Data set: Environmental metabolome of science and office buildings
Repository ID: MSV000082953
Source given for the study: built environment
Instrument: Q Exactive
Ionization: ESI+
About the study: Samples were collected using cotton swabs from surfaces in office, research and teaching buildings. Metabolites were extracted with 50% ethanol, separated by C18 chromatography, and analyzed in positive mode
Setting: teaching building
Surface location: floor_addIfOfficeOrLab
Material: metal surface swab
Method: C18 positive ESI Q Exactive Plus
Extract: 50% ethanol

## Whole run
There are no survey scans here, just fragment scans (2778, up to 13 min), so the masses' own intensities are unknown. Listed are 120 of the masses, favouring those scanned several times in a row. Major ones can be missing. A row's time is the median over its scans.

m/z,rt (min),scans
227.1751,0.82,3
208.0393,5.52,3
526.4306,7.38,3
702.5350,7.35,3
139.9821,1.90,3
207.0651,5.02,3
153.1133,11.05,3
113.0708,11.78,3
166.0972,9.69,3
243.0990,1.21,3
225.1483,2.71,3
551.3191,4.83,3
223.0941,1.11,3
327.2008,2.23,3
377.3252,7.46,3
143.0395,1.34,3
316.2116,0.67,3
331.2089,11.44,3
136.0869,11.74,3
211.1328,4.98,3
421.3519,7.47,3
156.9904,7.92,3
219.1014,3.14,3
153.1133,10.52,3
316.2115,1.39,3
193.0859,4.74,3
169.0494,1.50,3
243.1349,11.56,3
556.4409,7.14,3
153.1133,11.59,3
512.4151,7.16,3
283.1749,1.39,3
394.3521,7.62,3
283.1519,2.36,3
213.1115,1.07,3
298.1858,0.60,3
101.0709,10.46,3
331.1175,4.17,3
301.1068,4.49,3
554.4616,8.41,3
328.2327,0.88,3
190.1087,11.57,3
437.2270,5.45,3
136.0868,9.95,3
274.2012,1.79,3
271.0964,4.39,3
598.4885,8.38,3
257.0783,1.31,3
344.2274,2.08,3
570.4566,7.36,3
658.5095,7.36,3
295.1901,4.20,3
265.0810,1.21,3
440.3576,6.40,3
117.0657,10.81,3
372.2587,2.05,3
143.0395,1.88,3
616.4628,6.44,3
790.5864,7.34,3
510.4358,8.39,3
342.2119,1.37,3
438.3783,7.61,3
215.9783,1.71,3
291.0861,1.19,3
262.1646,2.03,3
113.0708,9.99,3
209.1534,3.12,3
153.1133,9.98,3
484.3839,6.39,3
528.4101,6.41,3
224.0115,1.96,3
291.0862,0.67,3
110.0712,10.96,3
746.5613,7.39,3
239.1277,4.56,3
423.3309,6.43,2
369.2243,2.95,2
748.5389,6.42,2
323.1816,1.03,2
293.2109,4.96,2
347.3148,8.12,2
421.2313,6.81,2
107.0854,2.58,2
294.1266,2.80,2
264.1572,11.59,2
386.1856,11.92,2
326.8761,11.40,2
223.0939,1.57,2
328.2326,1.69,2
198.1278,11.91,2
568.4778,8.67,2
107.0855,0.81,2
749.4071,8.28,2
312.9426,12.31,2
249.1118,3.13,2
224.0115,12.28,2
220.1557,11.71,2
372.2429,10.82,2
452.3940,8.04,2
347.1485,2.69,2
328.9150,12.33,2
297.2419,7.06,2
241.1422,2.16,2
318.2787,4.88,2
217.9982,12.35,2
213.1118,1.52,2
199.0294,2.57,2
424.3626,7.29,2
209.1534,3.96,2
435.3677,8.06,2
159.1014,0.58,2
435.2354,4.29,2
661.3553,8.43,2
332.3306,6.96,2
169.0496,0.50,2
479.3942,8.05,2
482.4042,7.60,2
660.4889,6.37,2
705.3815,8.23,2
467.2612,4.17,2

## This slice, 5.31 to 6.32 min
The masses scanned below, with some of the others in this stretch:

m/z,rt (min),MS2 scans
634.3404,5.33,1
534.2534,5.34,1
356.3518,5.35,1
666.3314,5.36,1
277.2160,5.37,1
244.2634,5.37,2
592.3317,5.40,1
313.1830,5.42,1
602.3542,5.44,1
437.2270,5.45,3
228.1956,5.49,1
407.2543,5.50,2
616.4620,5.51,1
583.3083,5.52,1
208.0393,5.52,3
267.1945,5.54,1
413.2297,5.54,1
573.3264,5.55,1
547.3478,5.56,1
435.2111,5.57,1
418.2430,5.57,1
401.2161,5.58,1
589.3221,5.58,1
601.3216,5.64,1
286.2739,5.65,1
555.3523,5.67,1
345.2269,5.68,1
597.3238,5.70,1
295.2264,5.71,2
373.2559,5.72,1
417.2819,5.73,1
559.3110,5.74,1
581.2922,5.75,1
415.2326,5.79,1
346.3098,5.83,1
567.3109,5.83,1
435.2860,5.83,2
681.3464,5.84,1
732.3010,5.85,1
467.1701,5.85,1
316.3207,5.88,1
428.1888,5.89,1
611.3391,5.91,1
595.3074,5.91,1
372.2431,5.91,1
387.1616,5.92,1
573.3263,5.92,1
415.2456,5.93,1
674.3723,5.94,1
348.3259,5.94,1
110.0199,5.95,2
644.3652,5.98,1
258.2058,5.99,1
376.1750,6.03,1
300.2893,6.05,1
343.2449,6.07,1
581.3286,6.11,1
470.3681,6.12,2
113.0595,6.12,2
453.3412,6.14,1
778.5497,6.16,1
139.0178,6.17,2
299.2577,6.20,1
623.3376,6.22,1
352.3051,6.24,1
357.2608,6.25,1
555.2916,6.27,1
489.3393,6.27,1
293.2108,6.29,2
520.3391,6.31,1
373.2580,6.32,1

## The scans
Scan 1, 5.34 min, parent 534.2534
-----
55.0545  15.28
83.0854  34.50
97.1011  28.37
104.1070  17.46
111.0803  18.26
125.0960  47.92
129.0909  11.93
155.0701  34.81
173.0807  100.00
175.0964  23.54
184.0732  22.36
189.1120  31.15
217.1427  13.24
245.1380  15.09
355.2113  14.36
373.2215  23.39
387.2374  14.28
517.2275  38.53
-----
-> Ion formula C24H40NO12+; adduct and structure open. Likely class: Carboxylic acids and derivatives.
Peaks:
- 55.0545 = C4H7+
- 83.0854 = C6H11+
- 97.1011 = C7H13+
- 111.0803 = C7H11O+
- 125.0960 = C8H13O+
- 129.0909 = C7H13O2+
- 155.0701 = C8H11O3+
- 173.0807 = C8H13O4+
- 175.0964 = C8H15O4+
- 189.1120 = C9H17O4+
- 217.1427 = C11H21O4+
- 245.1380 = C12H21O5+
- 355.2113 = C19H31O6+
- 373.2215 = C19H33O7+
- 387.2374 = C20H35O7+
- 517.2275 = C24H37O12+ (loss of NH3)

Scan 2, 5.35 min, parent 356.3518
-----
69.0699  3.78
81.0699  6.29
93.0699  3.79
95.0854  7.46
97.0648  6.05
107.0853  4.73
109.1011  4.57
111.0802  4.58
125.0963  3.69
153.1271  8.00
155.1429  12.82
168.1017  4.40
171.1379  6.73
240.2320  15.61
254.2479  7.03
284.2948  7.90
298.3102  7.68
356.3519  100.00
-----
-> Tentative composition C22H46NO2+.
Peaks:
- 69.0699 = C5H9+
- 81.0699 = C6H9+
- 93.0699 = C7H9+
- 95.0854 = C7H11+
- 97.0648 = C6H9O+
- 107.0853 = C8H11+
- 109.1011 = C8H13+
- 111.0802 = C7H11O+
- 125.0963 = C8H13O+
- 153.1271 = C10H17O+
- 155.1429 = C10H19O+
- 171.1379 = C10H19O2+
- 240.2320 = C15H30NO+
- 254.2479 = C16H32NO+
- 284.2948 = C18H38NO+ (loss of C4H8O)
- 298.3102 = C19H40NO+ (loss of C3H6O)
- 356.3519 = C22H46NO2+ (precursor)

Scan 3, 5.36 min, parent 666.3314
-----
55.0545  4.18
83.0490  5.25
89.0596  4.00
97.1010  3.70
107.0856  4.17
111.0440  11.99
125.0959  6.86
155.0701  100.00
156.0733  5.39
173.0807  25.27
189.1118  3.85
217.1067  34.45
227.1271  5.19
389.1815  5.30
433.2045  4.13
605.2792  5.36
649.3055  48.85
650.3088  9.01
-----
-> Ion C30H52NO15+, likely [M+NH4]+ of C30H48O15; structure open.
Peaks:
- 55.0545 = C4H7+
- 83.0490 = C5H7O+
- 89.0596 = C4H9O2+
- 107.0856 = C8H11+
- 111.0440 = C6H7O2+
- 125.0959 = C8H13O+
- 155.0701 = C8H11O3+
- 173.0807 = C8H13O4+
- 217.1067 = C10H17O5+
- 227.1271 = C12H19O4+
- 389.1815 = C18H29O9+
- 605.2792 = C28H45O14+ (loss of C2H7NO)
- 649.3055 = C30H49O15+ (loss of NH3)
Chance of each structure for C30H48O15 [M+NH4]+:
- O=C1CCCCC(=O)OCCOCCOC(=O)CCCCC(=O)OCCOCCOC(=O)CCCCC(=O)OCCOCCO1 (in silico), p=0.21
- none of these, p=0.79

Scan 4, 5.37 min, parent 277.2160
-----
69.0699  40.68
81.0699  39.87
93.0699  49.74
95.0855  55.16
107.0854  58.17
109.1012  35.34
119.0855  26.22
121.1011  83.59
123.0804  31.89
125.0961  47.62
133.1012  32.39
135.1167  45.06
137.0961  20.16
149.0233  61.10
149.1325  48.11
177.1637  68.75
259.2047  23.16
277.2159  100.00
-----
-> Ion formula C18H29O2+; adduct and structure open. Likely class: Fatty Acyls.
Peaks:
- 69.0699 = C5H9+
- 81.0699 = C6H9+
- 93.0699 = C7H9+
- 95.0855 = C7H11+
- 107.0854 = C8H11+
- 109.1012 = C8H13+
- 119.0855 = C9H11+
- 121.1011 = C9H13+
- 123.0804 = C8H11O+
- 125.0961 = C8H13O+
- 133.1012 = C10H13+
- 135.1167 = C10H15+
- 137.0961 = C9H13O+
- 149.1325 = C11H17+
- 177.1637 = C13H21+
- 259.2047 = C18H27O+ (loss of H2O)
- 277.2159 = C18H29O2+ (precursor)

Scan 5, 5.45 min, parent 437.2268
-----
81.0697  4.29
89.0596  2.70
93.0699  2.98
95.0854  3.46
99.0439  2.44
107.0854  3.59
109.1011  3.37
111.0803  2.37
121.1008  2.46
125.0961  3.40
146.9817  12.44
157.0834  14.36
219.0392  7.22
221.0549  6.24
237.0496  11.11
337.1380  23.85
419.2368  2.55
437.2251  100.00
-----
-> Ion C18H39NaO8P+, likely [M+Na]+ of C18H39O8P; structure open. Likely class: Organic phosphoric acids and derivatives.
Peaks:
- 81.0697 = C6H9+
- 89.0596 = C4H9O2+
- 93.0699 = C7H9+
- 95.0854 = C7H11+
- 99.0439 = C5H7O2+
- 107.0854 = C8H11+
- 109.1011 = C8H13+
- 111.0803 = C7H11O+
- 121.1008 = C9H13+
- 125.0961 = C8H13O+
- 146.9817 = C2H5NaO4P+
- 157.0834 = C6H14NaO3+
- 219.0392 = C6H13NaO5P+
- 221.0549 = C6H15NaO5P+
- 237.0496 = C6H15NaO6P+
- 337.1380 = C12H27NaO7P+
- 437.2251 = C18H39NaO8P+ (precursor)
Chance of each structure for C18H39O8P [M+Na]+:
- bis(2-butoxyethyl) 2-(3-hydroxybutoxy)ethyl phosphate, CCCCOCCOP(=O)(OCCOCCCC)OCCOCCC(C)O, p=0.09
- bis(2-butoxyethyl) 2-(4-hydroxybutoxy)ethyl phosphate, CCCCOCCOP(=O)(OCCOCCCC)OCCOCCCCO, p=0.09
- none of these, p=0.82

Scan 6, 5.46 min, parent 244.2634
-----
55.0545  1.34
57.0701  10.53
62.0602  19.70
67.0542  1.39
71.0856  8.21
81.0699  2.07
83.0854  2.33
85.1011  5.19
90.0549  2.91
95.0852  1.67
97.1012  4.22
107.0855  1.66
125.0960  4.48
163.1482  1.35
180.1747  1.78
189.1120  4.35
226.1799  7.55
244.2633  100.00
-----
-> Ion C15H34NO+, likely [M+H]+ of C15H33NO; structure open.
Peaks:
- 55.0545 = C4H7+
- 57.0701 = C4H9+
- 62.0602 = C2H8NO+
- 67.0542 = C5H7+
- 71.0856 = C5H11+
- 81.0699 = C6H9+
- 83.0854 = C6H11+
- 85.1011 = C6H13+
- 95.0852 = C7H11+
- 97.1012 = C7H13+
- 244.2633 = C15H34NO+ (precursor)
Chance of each structure for C15H33NO [M+H]+:
- 2-(tridecan-2-ylamino)ethanol, CCCCCCCCCCCC(C)NCCO, p=0.23
- none of these, p=0.77

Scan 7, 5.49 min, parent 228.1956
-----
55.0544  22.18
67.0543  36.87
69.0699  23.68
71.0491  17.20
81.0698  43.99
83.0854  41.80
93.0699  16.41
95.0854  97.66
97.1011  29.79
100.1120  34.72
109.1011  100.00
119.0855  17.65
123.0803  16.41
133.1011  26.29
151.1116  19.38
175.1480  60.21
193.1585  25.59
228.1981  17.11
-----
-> Ion formula C13H26NO2+; adduct and structure open. Likely class: Fatty Acyls.
Peaks:
- 55.0544 = C4H7+
- 67.0543 = C5H7+
- 69.0699 = C5H9+
- 71.0491 = C4H7O+
- 81.0698 = C6H9+
- 83.0854 = C6H11+
- 93.0699 = C7H9+
- 95.0854 = C7H11+
- 97.1011 = C7H13+
- 100.1120 = C6H14N+
- 109.1011 = C8H13+
- 119.0855 = C9H11+
- 123.0803 = C8H11O+
- 133.1011 = C10H13+
- 151.1116 = C10H15O+
- 175.1480 = C13H19+ (loss of 2 H2O + NH3)
- 193.1585 = C13H21O+ (loss of H2O + NH3)
- 228.1981 = C13H26NO2+ (precursor)

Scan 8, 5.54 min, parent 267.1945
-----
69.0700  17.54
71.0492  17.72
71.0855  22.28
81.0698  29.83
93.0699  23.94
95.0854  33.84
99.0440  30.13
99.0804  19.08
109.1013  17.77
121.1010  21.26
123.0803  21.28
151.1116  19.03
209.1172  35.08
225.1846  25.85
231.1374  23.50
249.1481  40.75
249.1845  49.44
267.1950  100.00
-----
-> Ion formula C16H27O3+; adduct and structure open.
Peaks:
- 69.0700 = C5H9+
- 71.0492 = C4H7O+
- 71.0855 = C5H11+
- 81.0698 = C6H9+
- 93.0699 = C7H9+
- 95.0854 = C7H11+
- 99.0440 = C5H7O2+
- 99.0804 = C6H11O+
- 109.1013 = C8H13+
- 121.1010 = C9H13+
- 123.0803 = C8H11O+
- 151.1116 = C10H15O+
- 209.1172 = C12H17O3+ (loss of C4H10)
- 225.1846 = C14H25O2+ (loss of C2H2O)
- 249.1845 = C16H25O2+ (loss of H2O)
- 267.1950 = C16H27O3+ (precursor)

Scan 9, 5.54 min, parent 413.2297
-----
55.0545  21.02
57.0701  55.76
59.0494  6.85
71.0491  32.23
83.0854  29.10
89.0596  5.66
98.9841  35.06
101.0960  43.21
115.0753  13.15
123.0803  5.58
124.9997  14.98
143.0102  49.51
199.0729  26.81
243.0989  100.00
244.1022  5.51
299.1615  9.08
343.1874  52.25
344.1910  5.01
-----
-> Level 3: related to the [M+H]+ ion of a known compound, CCCCOCCOP(=O)(OCCOCCCC)OCCOCCC(C)O, with -H2 (-2.0157 Da). So [M+H]+ of C18H37O8P. Suggests two fewer hydrogens (one more ring or double bond). Treat the relationship as a lead only.
Peaks:
- 55.0545 = C4H7+
- 57.0701 = C4H9+
- 59.0494 = C3H7O+
- 71.0491 = C4H7O+
- 83.0854 = C6H11+
- 89.0596 = C4H9O2+
- 98.9841 = H4O4P+
- 101.0960 = C6H13O+
- 115.0753 = C6H11O2+
- 124.9997 = C2H6O4P+
- 143.0102 = C2H8O5P+
- 199.0729 = C6H16O5P+
- 243.0989 = C8H20O6P+
- 299.1615 = C12H28O6P+
- 343.1874 = C14H32O7P+ (loss of C4H6O)

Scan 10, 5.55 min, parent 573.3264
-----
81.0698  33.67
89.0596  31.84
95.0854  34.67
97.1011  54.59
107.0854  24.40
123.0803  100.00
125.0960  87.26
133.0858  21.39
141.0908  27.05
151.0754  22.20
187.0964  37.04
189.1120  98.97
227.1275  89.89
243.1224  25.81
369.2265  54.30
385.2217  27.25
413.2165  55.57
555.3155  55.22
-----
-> Tentative composition C29H49O11+. This ion alone may not settle the call.
Peaks:
- 81.0698 = C6H9+
- 89.0596 = C4H9O2+
- 95.0854 = C7H11+
- 97.1011 = C7H13+
- 107.0854 = C8H11+
- 123.0803 = C8H11O+
- 125.0960 = C8H13O+
- 133.0858 = C6H13O3+
- 141.0908 = C8H13O2+
- 151.0754 = C9H11O2+
- 187.0964 = C9H15O4+
- 189.1120 = C9H17O4+
- 227.1275 = C12H19O4+
- 243.1224 = C12H19O5+
- 369.2265 = C20H33O6+
- 385.2217 = C20H33O7+
- 413.2165 = C21H33O8+
- 555.3155 = C29H47O10+ (loss of H2O)

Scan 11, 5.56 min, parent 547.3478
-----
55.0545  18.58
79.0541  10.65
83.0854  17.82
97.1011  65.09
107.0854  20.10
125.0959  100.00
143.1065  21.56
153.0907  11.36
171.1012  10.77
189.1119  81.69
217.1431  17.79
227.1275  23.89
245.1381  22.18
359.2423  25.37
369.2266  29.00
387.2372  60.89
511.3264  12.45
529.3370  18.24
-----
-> Ion C28H51O10+, likely [M+H]+ of C28H50O10; structure open.
Peaks:
- 55.0545 = C4H7+
- 79.0541 = C6H7+
- 83.0854 = C6H11+
- 97.1011 = C7H13+
- 107.0854 = C8H11+
- 125.0959 = C8H13O+
- 143.1065 = C8H15O2+
- 153.0907 = C9H13O2+
- 171.1012 = C9H15O3+
- 189.1119 = C9H17O4+
- 217.1431 = C11H21O4+
- 227.1275 = C12H19O4+
- 245.1381 = C12H21O5+
- 359.2423 = C19H35O6+
- 369.2266 = C20H33O6+
- 387.2372 = C20H35O7+
- 511.3264 = C28H47O8+ (loss of 2 H2O)
- 529.3370 = C28H49O9+ (loss of H2O)

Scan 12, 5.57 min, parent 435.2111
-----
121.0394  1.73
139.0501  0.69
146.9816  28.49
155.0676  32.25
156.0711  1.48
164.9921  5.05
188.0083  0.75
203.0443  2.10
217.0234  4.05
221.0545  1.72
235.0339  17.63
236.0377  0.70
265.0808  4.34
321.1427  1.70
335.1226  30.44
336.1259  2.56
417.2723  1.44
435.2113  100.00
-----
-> Elutes with scan 9, and together they fit one molecule, C18H37O8P, as [M+H]+ there and [M+Na]+ here. The ion is then C18H37NaO8P+.
Peaks:
- 146.9816 = C2H5NaO4P+
- 155.0676 = C6H12NaO3+
- 164.9921 = C2H7NaO5P+
- 203.0443 = C6H13NaO4P+
- 217.0234 = C6H11NaO5P+
- 221.0545 = C6H15NaO5P+
- 235.0339 = C6H13NaO6P+
- 321.1427 = C12H27NaO6P+
- 335.1226 = C12H25NaO7P+
- 435.2113 = C18H37NaO8P+ (precursor)

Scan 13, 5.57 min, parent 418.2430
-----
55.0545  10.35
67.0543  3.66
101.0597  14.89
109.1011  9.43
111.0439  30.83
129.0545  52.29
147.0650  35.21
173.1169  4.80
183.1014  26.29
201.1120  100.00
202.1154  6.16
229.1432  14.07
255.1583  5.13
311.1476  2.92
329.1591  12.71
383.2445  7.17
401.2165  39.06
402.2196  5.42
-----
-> C20H32O8, [M+NH4]+: (AA-BD)2 cylic or an isomer (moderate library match). O=C1CCCCC(=O)OCCCCOC(=O)CCCCC(=O)OCCCCO1.
Peaks:
- 55.0545 = C4H7+
- 101.0597 = C5H9O2+
- 111.0439 = C6H7O2+
- 129.0545 = C6H9O3+
- 147.0650 = C6H11O4+
- 183.1014 = C10H15O3+
- 201.1120 = C10H17O4+
- 255.1583 = C14H23O4+
- 401.2165 = C20H33O8+ (loss of NH3)

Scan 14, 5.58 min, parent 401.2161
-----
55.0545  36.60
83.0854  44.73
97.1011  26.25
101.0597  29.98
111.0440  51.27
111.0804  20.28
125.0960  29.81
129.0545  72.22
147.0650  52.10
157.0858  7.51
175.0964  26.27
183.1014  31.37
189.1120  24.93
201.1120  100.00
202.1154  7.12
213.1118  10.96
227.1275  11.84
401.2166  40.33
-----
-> Comes out with scan 13, and together they fit one molecule, C20H32O8, as [M+NH4]+ there and [M+H]+ here. The ion is then C20H33O8+.
Peaks:
- 55.0545 = C4H7+
- 83.0854 = C6H11+
- 97.1011 = C7H13+
- 101.0597 = C5H9O2+
- 111.0440 = C6H7O2+
- 111.0804 = C7H11O+
- 125.0960 = C8H13O+
- 129.0545 = C6H9O3+
- 147.0650 = C6H11O4+
- 157.0858 = C8H13O3+
- 175.0964 = C8H15O4+
- 183.1014 = C10H15O3+
- 189.1120 = C9H17O4+
- 201.1120 = C10H17O4+
- 213.1118 = C11H17O4+
- 227.1275 = C12H19O4+
- 401.2166 = C20H33O8+ (precursor)

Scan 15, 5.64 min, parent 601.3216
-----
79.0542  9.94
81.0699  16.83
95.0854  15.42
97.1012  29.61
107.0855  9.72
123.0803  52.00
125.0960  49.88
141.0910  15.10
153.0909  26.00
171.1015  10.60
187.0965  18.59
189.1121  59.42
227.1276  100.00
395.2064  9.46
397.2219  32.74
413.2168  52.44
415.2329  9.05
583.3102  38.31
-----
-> Ion C30H49O12+, likely [M+H]+ of C30H48O12; structure open.
Peaks:
- 79.0542 = C6H7+
- 81.0699 = C6H9+
- 95.0854 = C7H11+
- 97.1012 = C7H13+
- 107.0855 = C8H11+
- 123.0803 = C8H11O+
- 125.0960 = C8H13O+
- 141.0910 = C8H13O2+
- 153.0909 = C9H13O2+
- 171.1015 = C9H15O3+
- 187.0965 = C9H15O4+
- 189.1121 = C9H17O4+
- 227.1276 = C12H19O4+
- 395.2064 = C21H31O7+
- 397.2219 = C21H33O7+
- 413.2168 = C21H33O8+
- 415.2329 = C21H35O8+
- 583.3102 = C30H47O11+ (loss of H2O)

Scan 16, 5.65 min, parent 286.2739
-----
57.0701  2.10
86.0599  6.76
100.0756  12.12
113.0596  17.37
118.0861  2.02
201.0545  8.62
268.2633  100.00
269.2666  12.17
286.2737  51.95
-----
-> Ion C17H36NO2+, likely [M+H]+ of C17H35NO2; structure open.
Peaks:
- 86.0599 = C4H8NO+
- 100.0756 = C5H10NO+
- 113.0596 = C6H9O2+
- 268.2633 = C17H34NO+ (loss of H2O)
- 286.2737 = C17H36NO2+ (precursor)

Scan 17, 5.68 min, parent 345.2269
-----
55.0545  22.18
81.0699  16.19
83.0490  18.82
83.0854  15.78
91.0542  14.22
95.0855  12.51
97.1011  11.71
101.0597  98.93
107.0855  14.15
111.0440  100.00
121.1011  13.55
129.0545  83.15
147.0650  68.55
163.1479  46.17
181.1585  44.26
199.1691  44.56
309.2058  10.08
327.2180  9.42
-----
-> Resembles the [M+H]+ spectrum of 3-hydroxylauroyl glutamic acid (CCCCCCCCCC(O)CC(=O)NC(CCC(=O)O)C(=O)O, m/z 346.2224); the precursor differs by +CH -N. That gives C18H32O6 ([M+H]+). The scaffold is a hypothesis.
Peaks:
- 55.0545 = C4H7+
- 81.0699 = C6H9+
- 83.0490 = C5H7O+
- 83.0854 = C6H11+
- 95.0855 = C7H11+
- 97.1011 = C7H13+
- 101.0597 = C5H9O2+
- 107.0855 = C8H11+
- 121.1011 = C9H13+
- 129.0545 = C6H9O3+
- 147.0650 = C6H11O4+
- 163.1479 = C12H19+
- 181.1585 = C12H21O+
- 309.2058 = C18H29O4+ (loss of 2 H2O)

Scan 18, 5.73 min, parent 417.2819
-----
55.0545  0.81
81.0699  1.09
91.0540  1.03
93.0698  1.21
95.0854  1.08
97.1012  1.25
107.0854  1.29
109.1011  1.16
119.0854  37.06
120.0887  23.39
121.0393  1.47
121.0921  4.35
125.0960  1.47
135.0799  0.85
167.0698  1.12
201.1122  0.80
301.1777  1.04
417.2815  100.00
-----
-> Ion C20H42NaO7+, likely [M+Na]+ of C20H42O7; structure open. Likely class: Organooxygen compounds. This ion alone may not settle the call.
Peaks:
- 119.0854 = C9H11+
- 417.2815 = C20H42NaO7+ (precursor)

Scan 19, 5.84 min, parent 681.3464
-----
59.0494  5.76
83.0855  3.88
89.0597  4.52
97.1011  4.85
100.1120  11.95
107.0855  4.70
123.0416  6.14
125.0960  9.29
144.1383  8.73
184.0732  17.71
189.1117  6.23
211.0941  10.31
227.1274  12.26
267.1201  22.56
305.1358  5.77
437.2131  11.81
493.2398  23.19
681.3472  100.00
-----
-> By mass alone: 144.1383 C8H18NO+, 125.0960 C8H13O+, 107.0855 C8H11+, 100.1120 C6H14N+, 97.1011 C7H13+, 89.0597 C4H9O2+, 83.0855 C6H11+, 59.0494 C3H7O+. Possible markers: 89.0597 (polyethylene glycol unit). Formula: undetermined. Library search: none.

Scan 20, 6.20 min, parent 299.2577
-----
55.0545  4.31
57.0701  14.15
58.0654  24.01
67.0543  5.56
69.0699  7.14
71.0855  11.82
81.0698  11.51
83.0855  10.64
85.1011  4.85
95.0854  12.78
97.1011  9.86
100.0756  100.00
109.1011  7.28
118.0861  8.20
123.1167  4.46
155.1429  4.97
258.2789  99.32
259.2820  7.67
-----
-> Ion formula C18H35O3+; adduct and structure open. Some main peaks are unassigned, so the spectrum may be mixed.

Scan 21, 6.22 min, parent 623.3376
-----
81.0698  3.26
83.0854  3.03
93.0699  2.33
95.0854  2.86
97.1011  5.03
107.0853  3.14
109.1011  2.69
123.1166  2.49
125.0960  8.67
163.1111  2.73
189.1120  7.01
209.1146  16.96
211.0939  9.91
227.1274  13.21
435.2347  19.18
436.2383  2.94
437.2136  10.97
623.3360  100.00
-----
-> Ion C31H52NaO11+, likely [M+Na]+ of C31H52O11; structure open.
Peaks:
- 81.0698 = C6H9+
- 83.0854 = C6H11+
- 93.0699 = C7H9+
- 95.0854 = C7H11+
- 97.1011 = C7H13+
- 107.0853 = C8H11+
- 109.1011 = C8H13+
- 123.1166 = C9H15+
- 125.0960 = C8H13O+
- 163.1111 = C11H15O+
- 189.1120 = C9H17O4+
- 209.1146 = C10H18NaO3+
- 211.0939 = C9H16NaO4+
- 227.1274 = C12H19O4+
- 435.2347 = C22H36NaO7+
- 437.2136 = C21H34NaO8+
- 623.3360 = C31H52NaO11+ (precursor)

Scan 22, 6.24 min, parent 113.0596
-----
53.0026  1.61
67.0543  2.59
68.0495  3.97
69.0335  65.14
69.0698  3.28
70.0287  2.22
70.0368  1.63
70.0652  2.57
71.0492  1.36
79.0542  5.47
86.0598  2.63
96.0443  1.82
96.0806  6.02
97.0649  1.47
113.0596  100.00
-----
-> Tentatively (Hydroxyethyl)methacrylate, C=C(C)C(=O)OCCO (C6H10O3, [M+H-H2O]+).
Peaks:
- 69.0335 = C4H5O+ (loss of C2H4O)
- 69.0698 = C5H9+ (loss of CO2)
- 113.0596 = C6H9O2+ (precursor)
Chance of each structure for C6H10O3 [M+H-H2O]+:
- (Hydroxyethyl)methacrylate, C=C(C)C(=O)OCCO, p=0.67
- none of these, p=0.33

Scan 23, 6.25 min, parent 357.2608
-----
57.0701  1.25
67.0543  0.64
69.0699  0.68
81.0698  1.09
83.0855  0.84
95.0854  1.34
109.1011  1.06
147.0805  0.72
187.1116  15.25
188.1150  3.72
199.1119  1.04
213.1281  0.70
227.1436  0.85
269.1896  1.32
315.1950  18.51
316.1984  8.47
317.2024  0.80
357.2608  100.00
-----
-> Ion formula C18H38NaO5+; adduct and structure open. This ion alone may not settle the call.

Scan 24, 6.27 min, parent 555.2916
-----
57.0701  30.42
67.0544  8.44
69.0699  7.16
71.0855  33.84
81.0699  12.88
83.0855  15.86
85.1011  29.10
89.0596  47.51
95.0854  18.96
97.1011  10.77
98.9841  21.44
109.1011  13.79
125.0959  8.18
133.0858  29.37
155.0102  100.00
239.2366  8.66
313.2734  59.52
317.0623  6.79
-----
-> Tentative composition C25H48O11P+. This ion alone may not settle the call.
Peaks:
- 57.0701 = C4H9+
- 67.0544 = C5H7+
- 69.0699 = C5H9+
- 71.0855 = C5H11+
- 81.0699 = C6H9+
- 83.0855 = C6H11+
- 85.1011 = C6H13+
- 89.0596 = C4H9O2+
- 95.0854 = C7H11+
- 97.1011 = C7H13+
- 98.9841 = H4O4P+
- 109.1011 = C8H13+
- 125.0959 = C8H13O+
- 133.0858 = C6H13O3+
- 155.0102 = C3H8O5P+
- 239.2366 = C16H31O+
- 313.2734 = C19H37O3+
- 317.0623 = C9H18O10P+

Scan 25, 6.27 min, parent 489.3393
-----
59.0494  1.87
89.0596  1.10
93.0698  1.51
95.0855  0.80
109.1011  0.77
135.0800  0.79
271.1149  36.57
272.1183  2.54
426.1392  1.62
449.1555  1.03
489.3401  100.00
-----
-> Ion formula C24H50NaO8+; adduct and structure open. This ion alone may not settle the call.

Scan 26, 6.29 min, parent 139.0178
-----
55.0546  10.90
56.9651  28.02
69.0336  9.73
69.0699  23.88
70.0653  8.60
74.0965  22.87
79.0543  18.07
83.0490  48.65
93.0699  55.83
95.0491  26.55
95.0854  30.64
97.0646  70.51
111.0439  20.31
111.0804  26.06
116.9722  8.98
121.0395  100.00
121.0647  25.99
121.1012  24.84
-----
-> By mass alone: 55.0546 C4H7+. Formula: undetermined. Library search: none.

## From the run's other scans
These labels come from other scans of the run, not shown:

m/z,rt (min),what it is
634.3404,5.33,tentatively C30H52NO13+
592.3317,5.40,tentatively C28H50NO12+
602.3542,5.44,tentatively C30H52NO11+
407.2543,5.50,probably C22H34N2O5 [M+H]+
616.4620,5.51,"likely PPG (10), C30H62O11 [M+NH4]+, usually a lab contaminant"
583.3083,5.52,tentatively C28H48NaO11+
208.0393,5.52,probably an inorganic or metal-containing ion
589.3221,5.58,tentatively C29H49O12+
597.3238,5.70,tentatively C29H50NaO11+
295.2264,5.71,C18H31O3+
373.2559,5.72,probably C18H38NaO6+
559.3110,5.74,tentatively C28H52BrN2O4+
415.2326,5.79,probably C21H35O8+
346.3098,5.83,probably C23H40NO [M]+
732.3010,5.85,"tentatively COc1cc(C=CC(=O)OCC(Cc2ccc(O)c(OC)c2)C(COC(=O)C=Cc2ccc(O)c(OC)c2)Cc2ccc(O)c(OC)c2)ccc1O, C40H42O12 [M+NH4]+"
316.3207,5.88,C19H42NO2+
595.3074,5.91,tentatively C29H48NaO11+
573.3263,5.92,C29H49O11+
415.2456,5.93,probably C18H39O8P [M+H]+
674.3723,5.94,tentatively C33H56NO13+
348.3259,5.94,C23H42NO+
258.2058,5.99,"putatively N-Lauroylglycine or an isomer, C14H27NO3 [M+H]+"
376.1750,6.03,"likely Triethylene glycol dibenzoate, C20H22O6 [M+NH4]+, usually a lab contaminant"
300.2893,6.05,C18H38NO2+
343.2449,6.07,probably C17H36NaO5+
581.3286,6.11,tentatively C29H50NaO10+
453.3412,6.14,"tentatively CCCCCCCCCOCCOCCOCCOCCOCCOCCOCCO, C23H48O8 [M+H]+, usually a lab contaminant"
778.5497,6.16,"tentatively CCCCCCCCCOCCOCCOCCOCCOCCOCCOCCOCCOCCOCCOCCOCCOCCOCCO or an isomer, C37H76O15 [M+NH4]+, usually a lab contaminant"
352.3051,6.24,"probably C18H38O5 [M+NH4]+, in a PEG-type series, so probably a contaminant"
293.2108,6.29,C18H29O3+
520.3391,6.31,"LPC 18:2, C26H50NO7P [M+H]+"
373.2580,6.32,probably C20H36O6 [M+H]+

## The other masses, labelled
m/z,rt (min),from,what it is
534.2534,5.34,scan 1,C24H40NO12+
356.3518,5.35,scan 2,tentatively C22H46NO2+
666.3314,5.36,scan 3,probably C30H48O15 [M+NH4]+
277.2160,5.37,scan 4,C18H29O2+
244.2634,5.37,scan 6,probably C15H33NO [M+H]+
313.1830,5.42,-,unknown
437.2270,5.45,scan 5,probably C18H39O8P [M+Na]+
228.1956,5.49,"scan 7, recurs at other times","C13H26NO2+ (perhaps background, or a peak's tail)"
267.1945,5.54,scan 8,C16H27O3+
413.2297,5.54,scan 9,probably C18H37O8P [M+H]+
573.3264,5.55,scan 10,tentatively C29H49O11+
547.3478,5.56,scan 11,probably C28H50O10 [M+H]+
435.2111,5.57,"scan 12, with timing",probably [M+Na]+ of the molecule that gives 413.2297 (C18H37O8P)
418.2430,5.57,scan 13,"tentatively (AA-BD)2 cylic or an isomer, C20H32O8 [M+NH4]+, usually a lab contaminant"
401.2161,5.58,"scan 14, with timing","probably [M+H]+ of the molecule that gives 418.2430 (tentatively (AA-BD)2 cylic or an isomer), usually a lab contaminant"
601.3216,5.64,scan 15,probably C30H48O12 [M+H]+
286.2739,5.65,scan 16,probably C17H35NO2 [M+H]+
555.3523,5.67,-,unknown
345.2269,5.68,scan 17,probably C18H32O6 [M+H]+
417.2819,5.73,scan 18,probably C20H42O7 [M+Na]+
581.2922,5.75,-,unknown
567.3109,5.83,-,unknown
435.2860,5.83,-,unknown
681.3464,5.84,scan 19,unknown
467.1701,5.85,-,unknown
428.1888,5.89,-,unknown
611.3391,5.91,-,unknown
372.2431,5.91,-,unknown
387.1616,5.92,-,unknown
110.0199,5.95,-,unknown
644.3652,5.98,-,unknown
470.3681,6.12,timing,"probably [M+NH4]+ of the molecule that gives 453.3412 (tentatively CCCCCCCCCOCCOCCOCCOCCOCCOCCOCCO), usually a lab contaminant"
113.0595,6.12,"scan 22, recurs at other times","tentatively (Hydroxyethyl)methacrylate, C6H10O3 [M+H-H2O]+, usually a lab contaminant (perhaps background, or a peak's tail)"
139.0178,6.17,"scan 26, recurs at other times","unknown (perhaps background, or a peak's tail)"
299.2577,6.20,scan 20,probably C18H35O3+ (the spectrum may be mixed)
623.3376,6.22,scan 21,probably C31H52O11 [M+Na]+
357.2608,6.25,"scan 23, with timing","probably [M+Na]+ of the molecule that gives 352.3051 (C18H38O5), in a PEG-type series, so probably a contaminant"
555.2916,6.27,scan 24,tentatively C25H48O11P+
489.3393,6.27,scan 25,probably C24H50NaO8+

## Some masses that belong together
- At 5.54 min, 2 masses probably come from one molecule, C18H37O8P: 413.2297 [M+H]+ and 435.2111 [M+Na]+.
- At 5.57 min, 2 masses probably come from one molecule, tentatively (AA-BD)2 cylic or an isomer (C20H32O8), usually a lab contaminant: 418.2430 [M+NH4]+ and 401.2161 [M+H]+.
- At 6.14 min, 2 masses probably come from one molecule, tentatively CCCCCCCCCOCCOCCOCCOCCOCCOCCOCCO (C23H48O8), usually a lab contaminant: 453.3412 [M+H]+ and 470.3681 [M+NH4]+.
- At 6.24 min, 2 masses probably come from one molecule, C18H38O5, in a PEG-type series, so probably a contaminant: 352.3051 [M+NH4]+ and 357.2608 [M+Na]+.